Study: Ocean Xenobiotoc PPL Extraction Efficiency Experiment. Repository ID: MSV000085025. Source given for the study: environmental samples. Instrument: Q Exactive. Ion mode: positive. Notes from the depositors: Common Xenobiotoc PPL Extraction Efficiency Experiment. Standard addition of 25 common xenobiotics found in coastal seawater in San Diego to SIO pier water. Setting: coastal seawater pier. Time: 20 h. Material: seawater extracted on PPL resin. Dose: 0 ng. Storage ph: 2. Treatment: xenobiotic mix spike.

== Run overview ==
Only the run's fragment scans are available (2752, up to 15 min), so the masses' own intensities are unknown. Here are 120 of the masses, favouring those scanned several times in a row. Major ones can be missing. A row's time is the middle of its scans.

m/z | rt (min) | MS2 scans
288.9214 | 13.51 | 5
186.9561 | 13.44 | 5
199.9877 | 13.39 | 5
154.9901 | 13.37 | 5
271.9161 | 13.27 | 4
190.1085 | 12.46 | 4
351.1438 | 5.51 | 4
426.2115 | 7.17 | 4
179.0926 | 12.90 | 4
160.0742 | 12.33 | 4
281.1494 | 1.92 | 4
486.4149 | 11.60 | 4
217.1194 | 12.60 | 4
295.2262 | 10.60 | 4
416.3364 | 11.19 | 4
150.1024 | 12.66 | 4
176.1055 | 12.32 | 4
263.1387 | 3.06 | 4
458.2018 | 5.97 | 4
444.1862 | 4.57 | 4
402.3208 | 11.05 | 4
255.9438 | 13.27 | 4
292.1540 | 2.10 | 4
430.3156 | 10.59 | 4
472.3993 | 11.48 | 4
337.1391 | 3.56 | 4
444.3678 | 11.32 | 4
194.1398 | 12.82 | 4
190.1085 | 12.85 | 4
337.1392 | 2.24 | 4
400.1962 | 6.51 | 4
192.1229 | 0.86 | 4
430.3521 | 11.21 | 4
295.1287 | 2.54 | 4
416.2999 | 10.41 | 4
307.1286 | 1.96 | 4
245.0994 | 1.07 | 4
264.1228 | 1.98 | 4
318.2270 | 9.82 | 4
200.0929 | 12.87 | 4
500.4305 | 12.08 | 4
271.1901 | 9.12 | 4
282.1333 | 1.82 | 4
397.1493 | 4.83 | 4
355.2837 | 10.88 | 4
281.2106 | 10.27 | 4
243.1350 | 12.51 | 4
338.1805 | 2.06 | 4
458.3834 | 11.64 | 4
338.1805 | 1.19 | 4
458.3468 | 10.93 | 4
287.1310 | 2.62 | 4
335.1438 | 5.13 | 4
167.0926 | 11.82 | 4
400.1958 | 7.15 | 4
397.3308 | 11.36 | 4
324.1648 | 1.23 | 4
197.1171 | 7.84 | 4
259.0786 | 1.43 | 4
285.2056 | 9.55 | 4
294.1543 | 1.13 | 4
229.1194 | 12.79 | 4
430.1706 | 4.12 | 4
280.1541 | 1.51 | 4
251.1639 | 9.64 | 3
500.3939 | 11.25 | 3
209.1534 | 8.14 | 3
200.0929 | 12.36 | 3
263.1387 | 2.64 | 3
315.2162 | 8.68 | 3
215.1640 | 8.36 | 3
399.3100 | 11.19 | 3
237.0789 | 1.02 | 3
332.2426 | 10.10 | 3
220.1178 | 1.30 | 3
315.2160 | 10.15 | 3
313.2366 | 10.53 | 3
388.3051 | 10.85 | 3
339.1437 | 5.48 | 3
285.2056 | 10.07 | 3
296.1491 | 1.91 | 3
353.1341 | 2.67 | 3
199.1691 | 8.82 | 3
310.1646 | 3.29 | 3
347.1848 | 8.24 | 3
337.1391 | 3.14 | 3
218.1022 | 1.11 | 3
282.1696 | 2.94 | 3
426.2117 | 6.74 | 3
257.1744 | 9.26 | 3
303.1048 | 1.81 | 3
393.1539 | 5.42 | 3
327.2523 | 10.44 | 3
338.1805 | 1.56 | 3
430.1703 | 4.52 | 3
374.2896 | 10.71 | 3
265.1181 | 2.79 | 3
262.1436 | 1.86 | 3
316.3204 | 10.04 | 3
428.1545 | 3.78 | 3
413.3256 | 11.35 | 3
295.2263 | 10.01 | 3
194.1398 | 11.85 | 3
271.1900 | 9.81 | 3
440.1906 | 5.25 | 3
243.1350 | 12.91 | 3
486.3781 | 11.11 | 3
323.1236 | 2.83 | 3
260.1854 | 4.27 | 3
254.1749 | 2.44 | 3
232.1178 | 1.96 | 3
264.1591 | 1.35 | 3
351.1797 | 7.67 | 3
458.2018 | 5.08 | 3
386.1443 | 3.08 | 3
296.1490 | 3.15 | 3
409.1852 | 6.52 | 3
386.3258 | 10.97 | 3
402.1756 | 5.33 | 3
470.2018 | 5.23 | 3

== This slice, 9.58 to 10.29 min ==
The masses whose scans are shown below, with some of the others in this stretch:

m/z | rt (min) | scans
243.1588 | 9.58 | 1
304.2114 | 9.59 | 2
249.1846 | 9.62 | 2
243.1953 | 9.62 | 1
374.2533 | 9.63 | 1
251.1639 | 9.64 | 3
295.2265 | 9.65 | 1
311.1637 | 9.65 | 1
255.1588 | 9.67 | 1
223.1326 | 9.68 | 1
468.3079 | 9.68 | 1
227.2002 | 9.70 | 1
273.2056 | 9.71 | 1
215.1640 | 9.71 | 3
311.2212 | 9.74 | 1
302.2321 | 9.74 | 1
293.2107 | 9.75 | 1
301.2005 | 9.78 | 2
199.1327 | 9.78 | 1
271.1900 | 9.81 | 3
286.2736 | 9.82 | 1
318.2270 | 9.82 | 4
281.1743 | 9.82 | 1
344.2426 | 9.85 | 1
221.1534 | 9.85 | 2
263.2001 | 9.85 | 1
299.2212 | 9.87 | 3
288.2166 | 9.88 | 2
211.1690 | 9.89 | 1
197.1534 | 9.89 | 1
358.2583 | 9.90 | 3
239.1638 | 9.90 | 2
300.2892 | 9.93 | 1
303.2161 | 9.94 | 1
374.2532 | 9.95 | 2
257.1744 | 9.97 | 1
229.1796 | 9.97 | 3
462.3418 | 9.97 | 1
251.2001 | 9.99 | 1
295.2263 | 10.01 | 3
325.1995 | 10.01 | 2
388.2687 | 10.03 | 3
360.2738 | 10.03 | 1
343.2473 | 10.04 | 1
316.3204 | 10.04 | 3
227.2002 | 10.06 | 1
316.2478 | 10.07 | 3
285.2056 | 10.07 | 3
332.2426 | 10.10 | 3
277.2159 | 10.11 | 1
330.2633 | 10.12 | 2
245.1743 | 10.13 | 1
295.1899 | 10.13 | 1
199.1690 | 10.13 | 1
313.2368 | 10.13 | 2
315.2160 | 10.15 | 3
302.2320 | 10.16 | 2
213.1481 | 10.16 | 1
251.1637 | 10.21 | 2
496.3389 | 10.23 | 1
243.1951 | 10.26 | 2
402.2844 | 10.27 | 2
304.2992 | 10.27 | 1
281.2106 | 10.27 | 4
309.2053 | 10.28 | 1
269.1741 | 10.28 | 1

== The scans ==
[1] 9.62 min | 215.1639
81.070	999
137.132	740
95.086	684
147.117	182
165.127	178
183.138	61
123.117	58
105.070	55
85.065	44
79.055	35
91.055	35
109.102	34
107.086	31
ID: Ion C12H23O3+, likely [M+H]+ of C12H22O3; structure open. Estimated probability 0.92.
Peaks: m/z 183.138 C11H19O2+; m/z 165.127 C11H17O+; m/z 147.117 C11H15+; m/z 137.132 C10H17+; m/z 123.117 C9H15+; m/z 105.070 C8H9+; m/z 95.086 C7H11+; m/z 85.065 C5H9O+; m/z 81.070 C6H9+

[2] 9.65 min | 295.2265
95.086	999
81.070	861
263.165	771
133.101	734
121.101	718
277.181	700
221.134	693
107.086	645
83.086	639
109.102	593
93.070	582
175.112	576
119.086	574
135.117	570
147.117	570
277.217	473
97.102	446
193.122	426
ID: Composition C18H31O3+; not identified further. Estimated probability 0.99.
Peaks: m/z 277.217 C18H29O2+; m/z 193.122 C12H17O2+; m/z 147.117 C11H15+; m/z 135.117 C10H15+; m/z 121.101 C9H13+; m/z 119.086 C9H11+; m/z 109.102 C8H13+; m/z 107.086 C8H11+; m/z 97.102 C7H13+; m/z 95.086 C7H11+; m/z 93.070 C7H9+; m/z 83.086 C6H11+; m/z 81.070 C6H9+

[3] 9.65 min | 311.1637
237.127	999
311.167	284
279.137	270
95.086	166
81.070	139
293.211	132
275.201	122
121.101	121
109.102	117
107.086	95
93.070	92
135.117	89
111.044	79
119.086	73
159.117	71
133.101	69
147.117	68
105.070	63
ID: Composition C20H23O3+; not identified further. Estimated probability 1.00.
Peaks: m/z 311.167 C20H23O3+ precursor; m/z 237.127 C17H17O+; m/z 159.117 C12H15+; m/z 147.117 C11H15+; m/z 135.117 C10H15+; m/z 121.101 C9H13+; m/z 119.086 C9H11+; m/z 111.044 C6H7O2+; m/z 109.102 C8H13+; m/z 107.086 C8H11+; m/z 105.070 C8H9+; m/z 95.086 C7H11+; m/z 93.070 C7H9+; m/z 81.070 C6H9+

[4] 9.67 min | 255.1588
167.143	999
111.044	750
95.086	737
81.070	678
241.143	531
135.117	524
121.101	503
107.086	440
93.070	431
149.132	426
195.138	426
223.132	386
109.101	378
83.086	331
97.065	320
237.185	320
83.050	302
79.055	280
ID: Composition C14H23O4+; not identified further. Estimated probability 0.97.
Peaks: m/z 223.132 C13H19O3+; m/z 195.138 C12H19O2+; m/z 167.143 C11H19O+; m/z 149.132 C11H17+; m/z 135.117 C10H15+; m/z 121.101 C9H13+; m/z 111.044 C6H7O2+; m/z 109.101 C8H13+; m/z 107.086 C8H11+; m/z 97.065 C6H9O+; m/z 95.086 C7H11+; m/z 93.070 C7H9+; m/z 83.086 C6H11+; m/z 83.050 C5H7O+; m/z 81.070 C6H9+; m/z 79.055 C6H7+

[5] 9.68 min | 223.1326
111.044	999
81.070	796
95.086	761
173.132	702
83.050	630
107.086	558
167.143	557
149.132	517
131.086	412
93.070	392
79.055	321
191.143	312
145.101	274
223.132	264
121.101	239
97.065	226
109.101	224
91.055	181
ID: Composition C13H19O3+; not identified further. Estimated probability 1.00.
Peaks: m/z 223.132 C13H19O3+ precursor; m/z 167.143 C11H19O+; m/z 149.132 C11H17+; m/z 145.101 C11H13+; m/z 131.086 C10H11+; m/z 121.101 C9H13+; m/z 111.044 C6H7O2+; m/z 109.101 C8H13+; m/z 107.086 C8H11+; m/z 97.065 C6H9O+; m/z 95.086 C7H11+; m/z 93.070 C7H9+; m/z 91.055 C7H7+; m/z 83.050 C5H7O+; m/z 81.070 C6H9+; m/z 79.055 C6H7+

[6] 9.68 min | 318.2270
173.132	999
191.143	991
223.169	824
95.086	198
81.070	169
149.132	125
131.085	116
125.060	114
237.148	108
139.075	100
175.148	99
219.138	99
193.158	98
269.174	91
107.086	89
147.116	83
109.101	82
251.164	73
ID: Ion C16H32NO5+, likely [M+NH4]+ of C16H28O5; structure open. Estimated probability 0.99.
Peaks: m/z 219.138 C14H19O2+; m/z 193.158 C13H21O+; m/z 191.143 C13H19O+; m/z 175.148 C13H19+; m/z 173.132 C13H17+; m/z 149.132 C11H17+; m/z 147.116 C11H15+; m/z 139.075 C8H11O2+; m/z 131.085 C10H11+; m/z 125.060 C7H9O2+; m/z 109.101 C8H13+; m/z 107.086 C8H11+; m/z 95.086 C7H11+; m/z 81.070 C6H9+

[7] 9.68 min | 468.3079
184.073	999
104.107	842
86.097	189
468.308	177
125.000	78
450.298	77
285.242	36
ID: lysophosphatidylcholine; LPC 14:0; C22H46NO7P; [M+H]+. The spectrum gives chain length, not branching or attachment site.
Peaks: m/z 468.308 C22H47NO7P+ precursor; m/z 184.073 C5H15NO4P+; m/z 125.000 C2H6O4P+; m/z 104.107 C5H14NO+; m/z 86.097 C5H12N+

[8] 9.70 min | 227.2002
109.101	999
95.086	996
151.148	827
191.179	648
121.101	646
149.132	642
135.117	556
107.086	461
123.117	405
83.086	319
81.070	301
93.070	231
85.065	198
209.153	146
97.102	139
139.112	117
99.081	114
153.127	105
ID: Ion C14H27O2+, likely [M+H]+ of C14H26O2; structure open. Estimated probability 0.96.
Peaks: m/z 191.179 C14H23+; m/z 153.127 C10H17O+; m/z 151.148 C11H19+; m/z 149.132 C11H17+; m/z 139.112 C9H15O+; m/z 123.117 C9H15+; m/z 121.101 C9H13+; m/z 109.101 C8H13+; m/z 107.086 C8H11+; m/z 99.081 C6H11O+; m/z 97.102 C7H13+; m/z 95.086 C7H11+; m/z 93.070 C7H9+; m/z 85.065 C5H9O+; m/z 83.086 C6H11+; m/z 81.070 C6H9+

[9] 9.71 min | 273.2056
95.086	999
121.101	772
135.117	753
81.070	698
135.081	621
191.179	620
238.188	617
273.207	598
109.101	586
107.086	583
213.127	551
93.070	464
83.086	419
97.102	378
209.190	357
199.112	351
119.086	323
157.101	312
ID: Ion C15H29O4+, likely [M+H]+ of C15H28O4; structure open. Estimated probability 0.95. Likely class: Fatty Acyls.
Candidates for C15H28O4 [M+H]+, with the chance of each: Pentadecanedioic acid, O=C(O)CCCCCCCCCCCCCC(=O)O: 41%; not listed: 59%
Peaks: m/z 273.207 C15H29O4+ precursor; m/z 209.190 C14H25O+; m/z 191.179 C14H23+; m/z 157.101 C12H13+; m/z 135.117 C10H15+; m/z 135.081 C9H11O+; m/z 121.101 C9H13+; m/z 119.086 C9H11+; m/z 109.101 C8H13+; m/z 107.086 C8H11+; m/z 97.102 C7H13+; m/z 95.086 C7H11+; m/z 93.070 C7H9+; m/z 83.086 C6H11+; m/z 81.070 C6H9+

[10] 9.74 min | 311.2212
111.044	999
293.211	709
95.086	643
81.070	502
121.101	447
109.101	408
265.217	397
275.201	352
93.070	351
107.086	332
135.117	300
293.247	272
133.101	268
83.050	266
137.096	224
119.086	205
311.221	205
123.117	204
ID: Composition C18H31O4+; not identified further. Estimated probability 1.00.
Peaks: m/z 311.221 C18H31O4+ precursor; m/z 293.211 C18H29O3+; m/z 275.201 C18H27O2+; m/z 265.217 C17H29O2+; m/z 137.096 C9H13O+; m/z 135.117 C10H15+; m/z 123.117 C9H15+; m/z 121.101 C9H13+; m/z 119.086 C9H11+; m/z 111.044 C6H7O2+; m/z 109.101 C8H13+; m/z 107.086 C8H11+; m/z 95.086 C7H11+; m/z 93.070 C7H9+; m/z 83.050 C5H7O+; m/z 81.070 C6H9+

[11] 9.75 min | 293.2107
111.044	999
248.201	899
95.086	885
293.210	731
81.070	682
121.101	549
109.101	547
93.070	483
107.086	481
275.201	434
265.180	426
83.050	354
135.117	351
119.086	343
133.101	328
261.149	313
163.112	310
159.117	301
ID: Composition C18H29O3+; not identified further. Estimated probability 1.00.
Peaks: m/z 293.210 C18H29O3+ precursor; m/z 275.201 C18H27O2+; m/z 265.180 C16H25O3+; m/z 163.112 C11H15O+; m/z 159.117 C12H15+; m/z 135.117 C10H15+; m/z 121.101 C9H13+; m/z 119.086 C9H11+; m/z 111.044 C6H7O2+; m/z 109.101 C8H13+; m/z 107.086 C8H11+; m/z 95.086 C7H11+; m/z 93.070 C7H9+; m/z 83.050 C5H7O+; m/z 81.070 C6H9+

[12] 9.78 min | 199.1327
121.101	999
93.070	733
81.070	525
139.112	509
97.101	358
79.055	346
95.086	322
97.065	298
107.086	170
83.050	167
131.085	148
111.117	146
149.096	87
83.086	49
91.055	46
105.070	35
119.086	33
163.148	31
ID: Composition C11H19O3+; not identified further. Estimated probability 1.00.
Peaks: m/z 149.096 C10H13O+; m/z 139.112 C9H15O+; m/z 131.085 C10H11+; m/z 121.101 C9H13+; m/z 111.117 C8H15+; m/z 107.086 C8H11+; m/z 97.101 C7H13+; m/z 97.065 C6H9O+; m/z 95.086 C7H11+; m/z 93.070 C7H9+; m/z 91.055 C7H7+; m/z 83.086 C6H11+; m/z 83.050 C5H7O+; m/z 81.070 C6H9+; m/z 79.055 C6H7+

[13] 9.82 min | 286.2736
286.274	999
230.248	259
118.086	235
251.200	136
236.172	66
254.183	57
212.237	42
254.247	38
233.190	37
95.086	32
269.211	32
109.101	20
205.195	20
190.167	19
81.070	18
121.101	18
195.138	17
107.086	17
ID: Composition C17H36NO2+; not identified further. Estimated probability 0.95.
Peaks: m/z 286.274 C17H36NO2+ precursor; m/z 230.248 C14H32NO+; m/z 212.237 C14H30N+; m/z 205.195 C15H25+; m/z 121.101 C9H13+; m/z 118.086 C5H12NO2+; m/z 109.101 C8H13+; m/z 107.086 C8H11+; m/z 95.086 C7H11+; m/z 81.070 C6H9+

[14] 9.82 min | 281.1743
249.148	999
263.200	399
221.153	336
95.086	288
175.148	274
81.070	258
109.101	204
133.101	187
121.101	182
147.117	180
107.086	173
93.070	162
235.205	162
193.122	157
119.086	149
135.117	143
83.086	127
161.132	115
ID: Composition C16H25O4+; not identified further. May be an in-source fragment. Estimated probability 1.00.
Peaks: m/z 249.148 C15H21O3+; m/z 221.153 C14H21O2+; m/z 193.122 C12H17O2+; m/z 175.148 C13H19+; m/z 161.132 C12H17+; m/z 147.117 C11H15+; m/z 135.117 C10H15+; m/z 121.101 C9H13+; m/z 119.086 C9H11+; m/z 109.101 C8H13+; m/z 107.086 C8H11+; m/z 95.086 C7H11+; m/z 93.070 C7H9+; m/z 83.086 C6H11+; m/z 81.070 C6H9+

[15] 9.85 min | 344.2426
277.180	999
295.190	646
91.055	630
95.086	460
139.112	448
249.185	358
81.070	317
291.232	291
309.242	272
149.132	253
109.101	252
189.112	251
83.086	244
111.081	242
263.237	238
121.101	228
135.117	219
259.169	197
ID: Ion C18H34NO5+, likely [M+NH4]+ of C18H30O5; structure open. Estimated probability 0.98.
Peaks: m/z 277.180 C17H25O3+; m/z 259.169 C17H23O2+; m/z 249.185 C16H25O2+; m/z 189.112 C9H17O4+; m/z 149.132 C11H17+; m/z 139.112 C9H15O+; m/z 135.117 C10H15+; m/z 121.101 C9H13+; m/z 111.081 C7H11O+; m/z 109.101 C8H13+; m/z 95.086 C7H11+; m/z 91.055 C7H7+; m/z 83.086 C6H11+; m/z 81.070 C6H9+

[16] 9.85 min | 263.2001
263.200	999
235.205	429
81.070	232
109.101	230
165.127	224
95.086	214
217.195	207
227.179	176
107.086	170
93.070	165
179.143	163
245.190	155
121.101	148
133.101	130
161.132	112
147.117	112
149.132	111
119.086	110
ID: Composition C17H27O2+; not identified further. May be an in-source fragment. Estimated probability 1.00.
Peaks: m/z 263.200 C17H27O2+ precursor; m/z 245.190 C17H25O+; m/z 235.205 C16H27O+; m/z 227.179 C17H23+; m/z 217.195 C16H25+; m/z 179.143 C12H19O+; m/z 165.127 C11H17O+; m/z 161.132 C12H17+; m/z 149.132 C11H17+; m/z 147.117 C11H15+; m/z 121.101 C9H13+; m/z 119.086 C9H11+; m/z 109.101 C8H13+; m/z 107.086 C8H11+; m/z 95.086 C7H11+; m/z 93.070 C7H9+; m/z 81.070 C6H9+

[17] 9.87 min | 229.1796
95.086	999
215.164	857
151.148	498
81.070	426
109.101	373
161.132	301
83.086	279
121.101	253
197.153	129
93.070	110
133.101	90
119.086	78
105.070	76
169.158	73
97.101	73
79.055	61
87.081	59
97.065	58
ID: Ion C13H25O3+, likely [M+H]+ of C13H24O3; structure open. Estimated probability 0.99.
Peaks: m/z 215.164 C12H23O3+; m/z 197.153 C12H21O2+; m/z 169.158 C11H21O+; m/z 161.132 C12H17+; m/z 151.148 C11H19+; m/z 121.101 C9H13+; m/z 119.086 C9H11+; m/z 109.101 C8H13+; m/z 105.070 C8H9+; m/z 97.101 C7H13+; m/z 97.065 C6H9O+; m/z 95.086 C7H11+; m/z 93.070 C7H9+; m/z 87.081 C5H11O+; m/z 83.086 C6H11+; m/z 81.070 C6H9+; m/z 79.055 C6H7+

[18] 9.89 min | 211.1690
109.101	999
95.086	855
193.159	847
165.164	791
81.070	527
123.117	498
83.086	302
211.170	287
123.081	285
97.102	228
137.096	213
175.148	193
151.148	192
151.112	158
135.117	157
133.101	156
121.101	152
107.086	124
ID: Elutes with scan 17, and together they fit one molecule, C13H24O3, as [M+H]+ there and [M+H-H2O]+ here. So this ion is probably C13H23O2+.
Peaks: m/z 211.170 C13H23O2+ precursor; m/z 193.159 C13H21O+; m/z 175.148 C13H19+; m/z 165.164 C12H21+; m/z 151.148 C11H19+; m/z 151.112 C10H15O+; m/z 137.096 C9H13O+; m/z 135.117 C10H15+; m/z 123.117 C9H15+; m/z 123.081 C8H11O+; m/z 121.101 C9H13+; m/z 109.101 C8H13+; m/z 107.086 C8H11+; m/z 97.102 C7H13+; m/z 95.086 C7H11+; m/z 83.086 C6H11+; m/z 81.070 C6H9+

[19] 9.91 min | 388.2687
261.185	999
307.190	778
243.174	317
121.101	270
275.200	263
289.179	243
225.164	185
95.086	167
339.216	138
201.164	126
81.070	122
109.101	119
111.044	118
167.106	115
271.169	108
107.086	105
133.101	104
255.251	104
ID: Ion C20H38NO6+, likely [M+NH4]+ of C20H34O6; structure open. Estimated probability 0.98.
Peaks: m/z 261.185 C17H25O2+; m/z 243.174 C17H23O+; m/z 225.164 C17H21+; m/z 201.164 C15H21+; m/z 167.106 C10H15O2+; m/z 121.101 C9H13+; m/z 111.044 C6H7O2+; m/z 109.101 C8H13+; m/z 107.086 C8H11+; m/z 95.086 C7H11+; m/z 81.070 C6H9+

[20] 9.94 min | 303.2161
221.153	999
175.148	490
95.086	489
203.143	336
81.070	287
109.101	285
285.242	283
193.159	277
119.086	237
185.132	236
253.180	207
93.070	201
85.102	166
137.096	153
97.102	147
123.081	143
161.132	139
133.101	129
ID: Ion C16H31O5+, likely [M+H]+ of C16H30O5; structure open. Estimated probability 0.98.
Peaks: m/z 253.180 C15H25O3+; m/z 221.153 C14H21O2+; m/z 203.143 C14H19O+; m/z 193.159 C13H21O+; m/z 185.132 C14H17+; m/z 175.148 C13H19+; m/z 161.132 C12H17+; m/z 137.096 C9H13O+; m/z 123.081 C8H11O+; m/z 119.086 C9H11+; m/z 109.101 C8H13+; m/z 97.102 C7H13+; m/z 95.086 C7H11+; m/z 93.070 C7H9+; m/z 85.102 C6H13+; m/z 81.070 C6H9+

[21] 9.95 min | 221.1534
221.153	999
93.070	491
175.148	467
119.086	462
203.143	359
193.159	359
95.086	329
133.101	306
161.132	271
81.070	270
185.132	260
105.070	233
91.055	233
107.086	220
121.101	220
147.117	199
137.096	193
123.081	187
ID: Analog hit: 5-hydroxyculmorin | CC1(C)C(O)CCC2(C)C3C(O)CC2(C)C(O)C31 | [M+H-2H2O]+ | delta +1.9793 | +O -CH2. Ion formula C14H21O2+. The link is tentative.
Peaks: m/z 221.153 C14H21O2+ precursor; m/z 203.143 C14H19O+; m/z 193.159 C13H21O+; m/z 175.148 C13H19+; m/z 161.132 C12H17+; m/z 147.117 C11H15+; m/z 137.096 C9H13O+; m/z 123.081 C8H11O+; m/z 121.101 C9H13+; m/z 119.086 C9H11+; m/z 107.086 C8H11+; m/z 105.070 C8H9+; m/z 95.086 C7H11+; m/z 93.070 C7H9+; m/z 91.055 C7H7+; m/z 81.070 C6H9+

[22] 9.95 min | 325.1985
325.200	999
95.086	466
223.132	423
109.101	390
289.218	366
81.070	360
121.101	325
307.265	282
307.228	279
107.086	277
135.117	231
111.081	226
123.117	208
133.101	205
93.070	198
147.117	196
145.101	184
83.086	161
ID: Ion C16H30NaO5+, likely [M+Na]+ of C16H30O5; structure open. Another ion of the same compound would help confirm this. Estimated probability 0.91.
Peaks: m/z 325.200 C16H30NaO5+ precursor; m/z 223.132 C11H20NaO3+; m/z 147.117 C11H15+; m/z 145.101 C11H13+; m/z 135.117 C10H15+; m/z 123.117 C9H15+; m/z 121.101 C9H13+; m/z 111.081 C7H11O+; m/z 109.101 C8H13+; m/z 107.086 C8H11+; m/z 95.086 C7H11+; m/z 93.070 C7H9+; m/z 83.086 C6H11+; m/z 81.070 C6H9+

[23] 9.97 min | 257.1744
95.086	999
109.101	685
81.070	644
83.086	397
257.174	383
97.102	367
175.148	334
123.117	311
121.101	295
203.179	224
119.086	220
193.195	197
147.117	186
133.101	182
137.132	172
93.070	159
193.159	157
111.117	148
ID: Composition C14H25O4+; not identified further. Estimated probability 1.00.
Peaks: m/z 257.174 C14H25O4+ precursor; m/z 193.159 C13H21O+; m/z 175.148 C13H19+; m/z 147.117 C11H15+; m/z 137.132 C10H17+; m/z 123.117 C9H15+; m/z 121.101 C9H13+; m/z 119.086 C9H11+; m/z 111.117 C8H15+; m/z 109.101 C8H13+; m/z 97.102 C7H13+; m/z 95.086 C7H11+; m/z 93.070 C7H9+; m/z 83.086 C6H11+; m/z 81.070 C6H9+

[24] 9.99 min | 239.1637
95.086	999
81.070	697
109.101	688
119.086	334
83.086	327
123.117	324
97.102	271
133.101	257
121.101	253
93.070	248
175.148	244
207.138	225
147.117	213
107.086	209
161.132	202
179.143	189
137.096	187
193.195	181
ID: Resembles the [M+H-H2O]+ spectrum of Dodecanedioic acid (O=C(O)CCCCCCCCCCC(=O)O, m/z 213.1485); the precursor differs by +C2H2. Ion formula C14H23O3+. The formula is firmer than the structure.
Peaks: m/z 175.148 C13H19+; m/z 161.132 C12H17+; m/z 147.117 C11H15+; m/z 137.096 C9H13O+; m/z 123.117 C9H15+; m/z 121.101 C9H13+; m/z 119.086 C9H11+; m/z 109.101 C8H13+; m/z 107.086 C8H11+; m/z 97.102 C7H13+; m/z 95.086 C7H11+; m/z 93.070 C7H9+; m/z 83.086 C6H11+; m/z 81.070 C6H9+

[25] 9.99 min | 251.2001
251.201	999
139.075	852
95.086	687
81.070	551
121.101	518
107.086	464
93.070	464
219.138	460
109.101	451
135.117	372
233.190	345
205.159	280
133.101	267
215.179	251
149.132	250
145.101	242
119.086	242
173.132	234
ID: Composition C16H27O2+; not identified further. Estimated probability 1.00.
Peaks: m/z 251.201 C16H27O2+ precursor; m/z 215.179 C16H23+; m/z 205.159 C14H21O+; m/z 173.132 C13H17+; m/z 149.132 C11H17+; m/z 139.075 C8H11O2+; m/z 135.117 C10H15+; m/z 121.101 C9H13+; m/z 119.086 C9H11+; m/z 109.101 C8H13+; m/z 107.086 C8H11+; m/z 95.086 C7H11+; m/z 93.070 C7H9+; m/z 81.070 C6H9+

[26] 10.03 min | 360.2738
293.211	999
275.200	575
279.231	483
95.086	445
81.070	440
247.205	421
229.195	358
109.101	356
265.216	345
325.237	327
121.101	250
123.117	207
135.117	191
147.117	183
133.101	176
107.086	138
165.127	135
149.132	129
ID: Ion C19H38NO5+, likely [M+NH4]+ of C19H34O5; structure open. Estimated probability 0.99.
Peaks: m/z 247.205 C17H27O+; m/z 229.195 C17H25+; m/z 165.127 C11H17O+; m/z 149.132 C11H17+; m/z 147.117 C11H15+; m/z 135.117 C10H15+; m/z 123.117 C9H15+; m/z 121.101 C9H13+; m/z 109.101 C8H13+; m/z 107.086 C8H11+; m/z 95.086 C7H11+; m/z 81.070 C6H9+

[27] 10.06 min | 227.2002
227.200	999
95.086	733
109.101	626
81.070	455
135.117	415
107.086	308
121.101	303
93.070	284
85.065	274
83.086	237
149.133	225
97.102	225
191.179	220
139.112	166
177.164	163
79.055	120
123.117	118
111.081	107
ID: Ion C14H27O2+, likely [M+H]+ of C14H26O2; structure open. Estimated probability 0.88.
Candidates for C14H26O2 [M+H]+, with the chance of each: 14-hydroxytetradec-9-en-2-one, CC(=O)CCCCCCC=CCCCCO: 26%; not listed: 74%
Peaks: m/z 227.200 C14H27O2+ precursor; m/z 191.179 C14H23+; m/z 177.164 C13H21+; m/z 149.133 C11H17+; m/z 139.112 C9H15O+; m/z 123.117 C9H15+; m/z 121.101 C9H13+; m/z 111.081 C7H11O+; m/z 109.101 C8H13+; m/z 107.086 C8H11+; m/z 97.102 C7H13+; m/z 95.086 C7H11+; m/z 93.070 C7H9+; m/z 85.065 C5H9O+; m/z 83.086 C6H11+; m/z 81.070 C6H9+; m/z 79.055 C6H7+

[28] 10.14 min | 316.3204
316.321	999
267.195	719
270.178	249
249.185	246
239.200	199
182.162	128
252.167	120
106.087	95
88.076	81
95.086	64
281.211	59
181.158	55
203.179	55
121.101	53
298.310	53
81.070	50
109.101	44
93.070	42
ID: Ion C19H42NO2+, likely [M+NH4]+ of C19H38O2; structure open. Much of the strong signal is not assigned to this ion.

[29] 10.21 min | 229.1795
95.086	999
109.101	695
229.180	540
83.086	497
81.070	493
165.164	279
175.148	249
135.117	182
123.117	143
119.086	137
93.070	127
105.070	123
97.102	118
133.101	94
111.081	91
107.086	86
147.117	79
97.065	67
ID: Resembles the [M+H-H2O]+ spectrum of Brassylic acid (O=C(O)CCCCCCCCCCCC(=O)O, m/z 227.1642); the precursor differs by +H2. Ion formula C13H25O3+. Most simply two more hydrogens (a reduced form), position undetermined. The scaffold is a hypothesis.
Peaks: m/z 229.180 C13H25O3+ precursor; m/z 175.148 C13H19+; m/z 165.164 C12H21+; m/z 147.117 C11H15+; m/z 135.117 C10H15+; m/z 123.117 C9H15+; m/z 119.086 C9H11+; m/z 111.081 C7H11O+; m/z 109.101 C8H13+; m/z 107.086 C8H11+; m/z 105.070 C8H9+; m/z 97.102 C7H13+; m/z 97.065 C6H9O+; m/z 95.086 C7H11+; m/z 93.070 C7H9+; m/z 83.086 C6H11+; m/z 81.070 C6H9+

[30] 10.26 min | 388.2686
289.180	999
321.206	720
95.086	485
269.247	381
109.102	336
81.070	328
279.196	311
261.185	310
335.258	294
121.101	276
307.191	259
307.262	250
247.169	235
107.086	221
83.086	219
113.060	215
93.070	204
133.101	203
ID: Ion C20H38NO6+, likely [M+NH4]+ of C20H34O6; structure open. Estimated probability 0.97.
Peaks: m/z 321.206 C19H29O4+; m/z 307.191 C18H27O4+; m/z 289.180 C18H25O3+; m/z 279.196 C17H27O3+; m/z 269.247 C17H33O2+; m/z 261.185 C17H25O2+; m/z 121.101 C9H13+; m/z 113.060 C6H9O2+; m/z 109.102 C8H13+; m/z 107.086 C8H11+; m/z 95.086 C7H11+; m/z 93.070 C7H9+; m/z 83.086 C6H11+; m/z 81.070 C6H9+

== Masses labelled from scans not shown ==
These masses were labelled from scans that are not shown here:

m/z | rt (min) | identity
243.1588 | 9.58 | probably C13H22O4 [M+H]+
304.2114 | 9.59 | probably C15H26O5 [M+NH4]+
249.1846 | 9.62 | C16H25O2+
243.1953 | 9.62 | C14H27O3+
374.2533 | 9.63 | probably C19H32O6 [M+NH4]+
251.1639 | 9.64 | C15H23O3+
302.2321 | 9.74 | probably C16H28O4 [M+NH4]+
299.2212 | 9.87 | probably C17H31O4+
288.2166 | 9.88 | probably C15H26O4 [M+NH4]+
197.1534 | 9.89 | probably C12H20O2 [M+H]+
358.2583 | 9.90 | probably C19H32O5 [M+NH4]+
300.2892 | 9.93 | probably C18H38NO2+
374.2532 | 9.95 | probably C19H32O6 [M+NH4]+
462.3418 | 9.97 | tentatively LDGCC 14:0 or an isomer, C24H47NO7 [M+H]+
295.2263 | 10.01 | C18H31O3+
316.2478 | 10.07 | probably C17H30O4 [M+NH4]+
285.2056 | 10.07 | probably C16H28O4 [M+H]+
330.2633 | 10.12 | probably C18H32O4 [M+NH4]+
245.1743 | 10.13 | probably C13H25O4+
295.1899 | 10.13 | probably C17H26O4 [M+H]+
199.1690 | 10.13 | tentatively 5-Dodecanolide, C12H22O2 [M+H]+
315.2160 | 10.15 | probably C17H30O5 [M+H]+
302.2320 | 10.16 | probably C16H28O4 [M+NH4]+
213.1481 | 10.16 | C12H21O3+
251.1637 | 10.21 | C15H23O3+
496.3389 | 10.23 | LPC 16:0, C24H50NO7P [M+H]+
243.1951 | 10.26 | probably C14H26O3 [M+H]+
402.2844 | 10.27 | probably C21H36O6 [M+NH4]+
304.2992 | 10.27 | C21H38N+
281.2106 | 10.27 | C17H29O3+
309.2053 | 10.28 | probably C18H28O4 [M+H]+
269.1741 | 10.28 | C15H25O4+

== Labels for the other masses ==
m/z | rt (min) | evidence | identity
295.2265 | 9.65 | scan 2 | C18H31O3+
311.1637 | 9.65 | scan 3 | C20H23O3+
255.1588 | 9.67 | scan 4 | C14H23O4+
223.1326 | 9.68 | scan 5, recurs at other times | C13H19O3+ (perhaps background, or a peak's tail)
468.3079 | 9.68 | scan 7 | LPC 14:0, C22H46NO7P [M+H]+
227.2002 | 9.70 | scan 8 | probably C14H26O2 [M+H]+
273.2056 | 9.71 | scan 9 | probably C15H28O4 [M+H]+
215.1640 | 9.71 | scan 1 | probably C12H22O3 [M+H]+
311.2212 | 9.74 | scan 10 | C18H31O4+
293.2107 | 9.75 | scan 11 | C18H29O3+
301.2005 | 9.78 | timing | probably [M+H]+ of the molecule that gives 318.2270 (C16H28O5)
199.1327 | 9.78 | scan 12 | C11H19O3+
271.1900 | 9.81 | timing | probably [M+H]+ of the molecule that gives 288.2166 (C15H26O4)
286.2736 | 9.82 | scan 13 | C17H36NO2+
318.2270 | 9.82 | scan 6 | probably C16H28O5 [M+NH4]+
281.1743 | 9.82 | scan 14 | C16H25O4+
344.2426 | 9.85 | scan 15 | probably C18H30O5 [M+NH4]+
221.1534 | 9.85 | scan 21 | C14H21O2+
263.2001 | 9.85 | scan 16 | C17H27O2+
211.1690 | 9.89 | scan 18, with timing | probably [M+H-H2O]+ of the molecule that gives 229.1796 (C13H24O3)
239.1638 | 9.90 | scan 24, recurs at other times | C14H23O3+ (perhaps background, or a peak's tail)
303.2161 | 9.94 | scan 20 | probably C16H30O5 [M+H]+
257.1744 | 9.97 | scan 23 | C14H25O4+
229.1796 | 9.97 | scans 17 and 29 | probably C13H24O3 [M+H]+
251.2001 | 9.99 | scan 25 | C16H27O2+
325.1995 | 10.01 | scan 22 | probably C16H30O5 [M+Na]+
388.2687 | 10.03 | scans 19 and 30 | probably C20H34O6 [M+NH4]+
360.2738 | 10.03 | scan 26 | probably C19H34O5 [M+NH4]+
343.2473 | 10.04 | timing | probably [M+H]+ of the molecule that gives 360.2738 (C19H34O5)
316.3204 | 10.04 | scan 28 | probably C19H38O2 [M+NH4]+ (the spectrum may be mixed)
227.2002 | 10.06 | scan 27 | probably C14H26O2 [M+H]+
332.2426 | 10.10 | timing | probably [M+NH4]+ of the molecule that gives 315.2160 (C17H30O5)
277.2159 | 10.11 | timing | probably [M+H-2H2O]+ of the molecule that gives 330.2633 (C18H32O4)
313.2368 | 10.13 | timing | probably [M+H]+ of the molecule that gives 330.2633 (C18H32O4)

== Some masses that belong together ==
- At 9.82 min, 2 masses probably come from one molecule, C16H28O5: 318.2270 [M+NH4]+ and 301.2005 [M+H]+.
- At 9.88 min, 2 masses probably come from one molecule, C15H26O4: 288.2166 [M+NH4]+ and 271.1900 [M+H]+.
- At 9.97 min, 2 masses probably come from one molecule, C13H24O3: 229.1796 [M+H]+ and 211.1690 [M+H-H2O]+.
- At 10.03 min, 2 masses probably come from one molecule, C19H34O5: 360.2738 [M+NH4]+ and 343.2473 [M+H]+.
- At 10.12 min, 3 masses probably come from one molecule, C18H32O4: 330.2633 [M+NH4]+, 313.2368 [M+H]+ and 277.2159 [M+H-2H2O]+.
- At 10.15 min, 2 masses probably come from one molecule, C17H30O5: 315.2160 [M+H]+ and 332.2426 [M+NH4]+.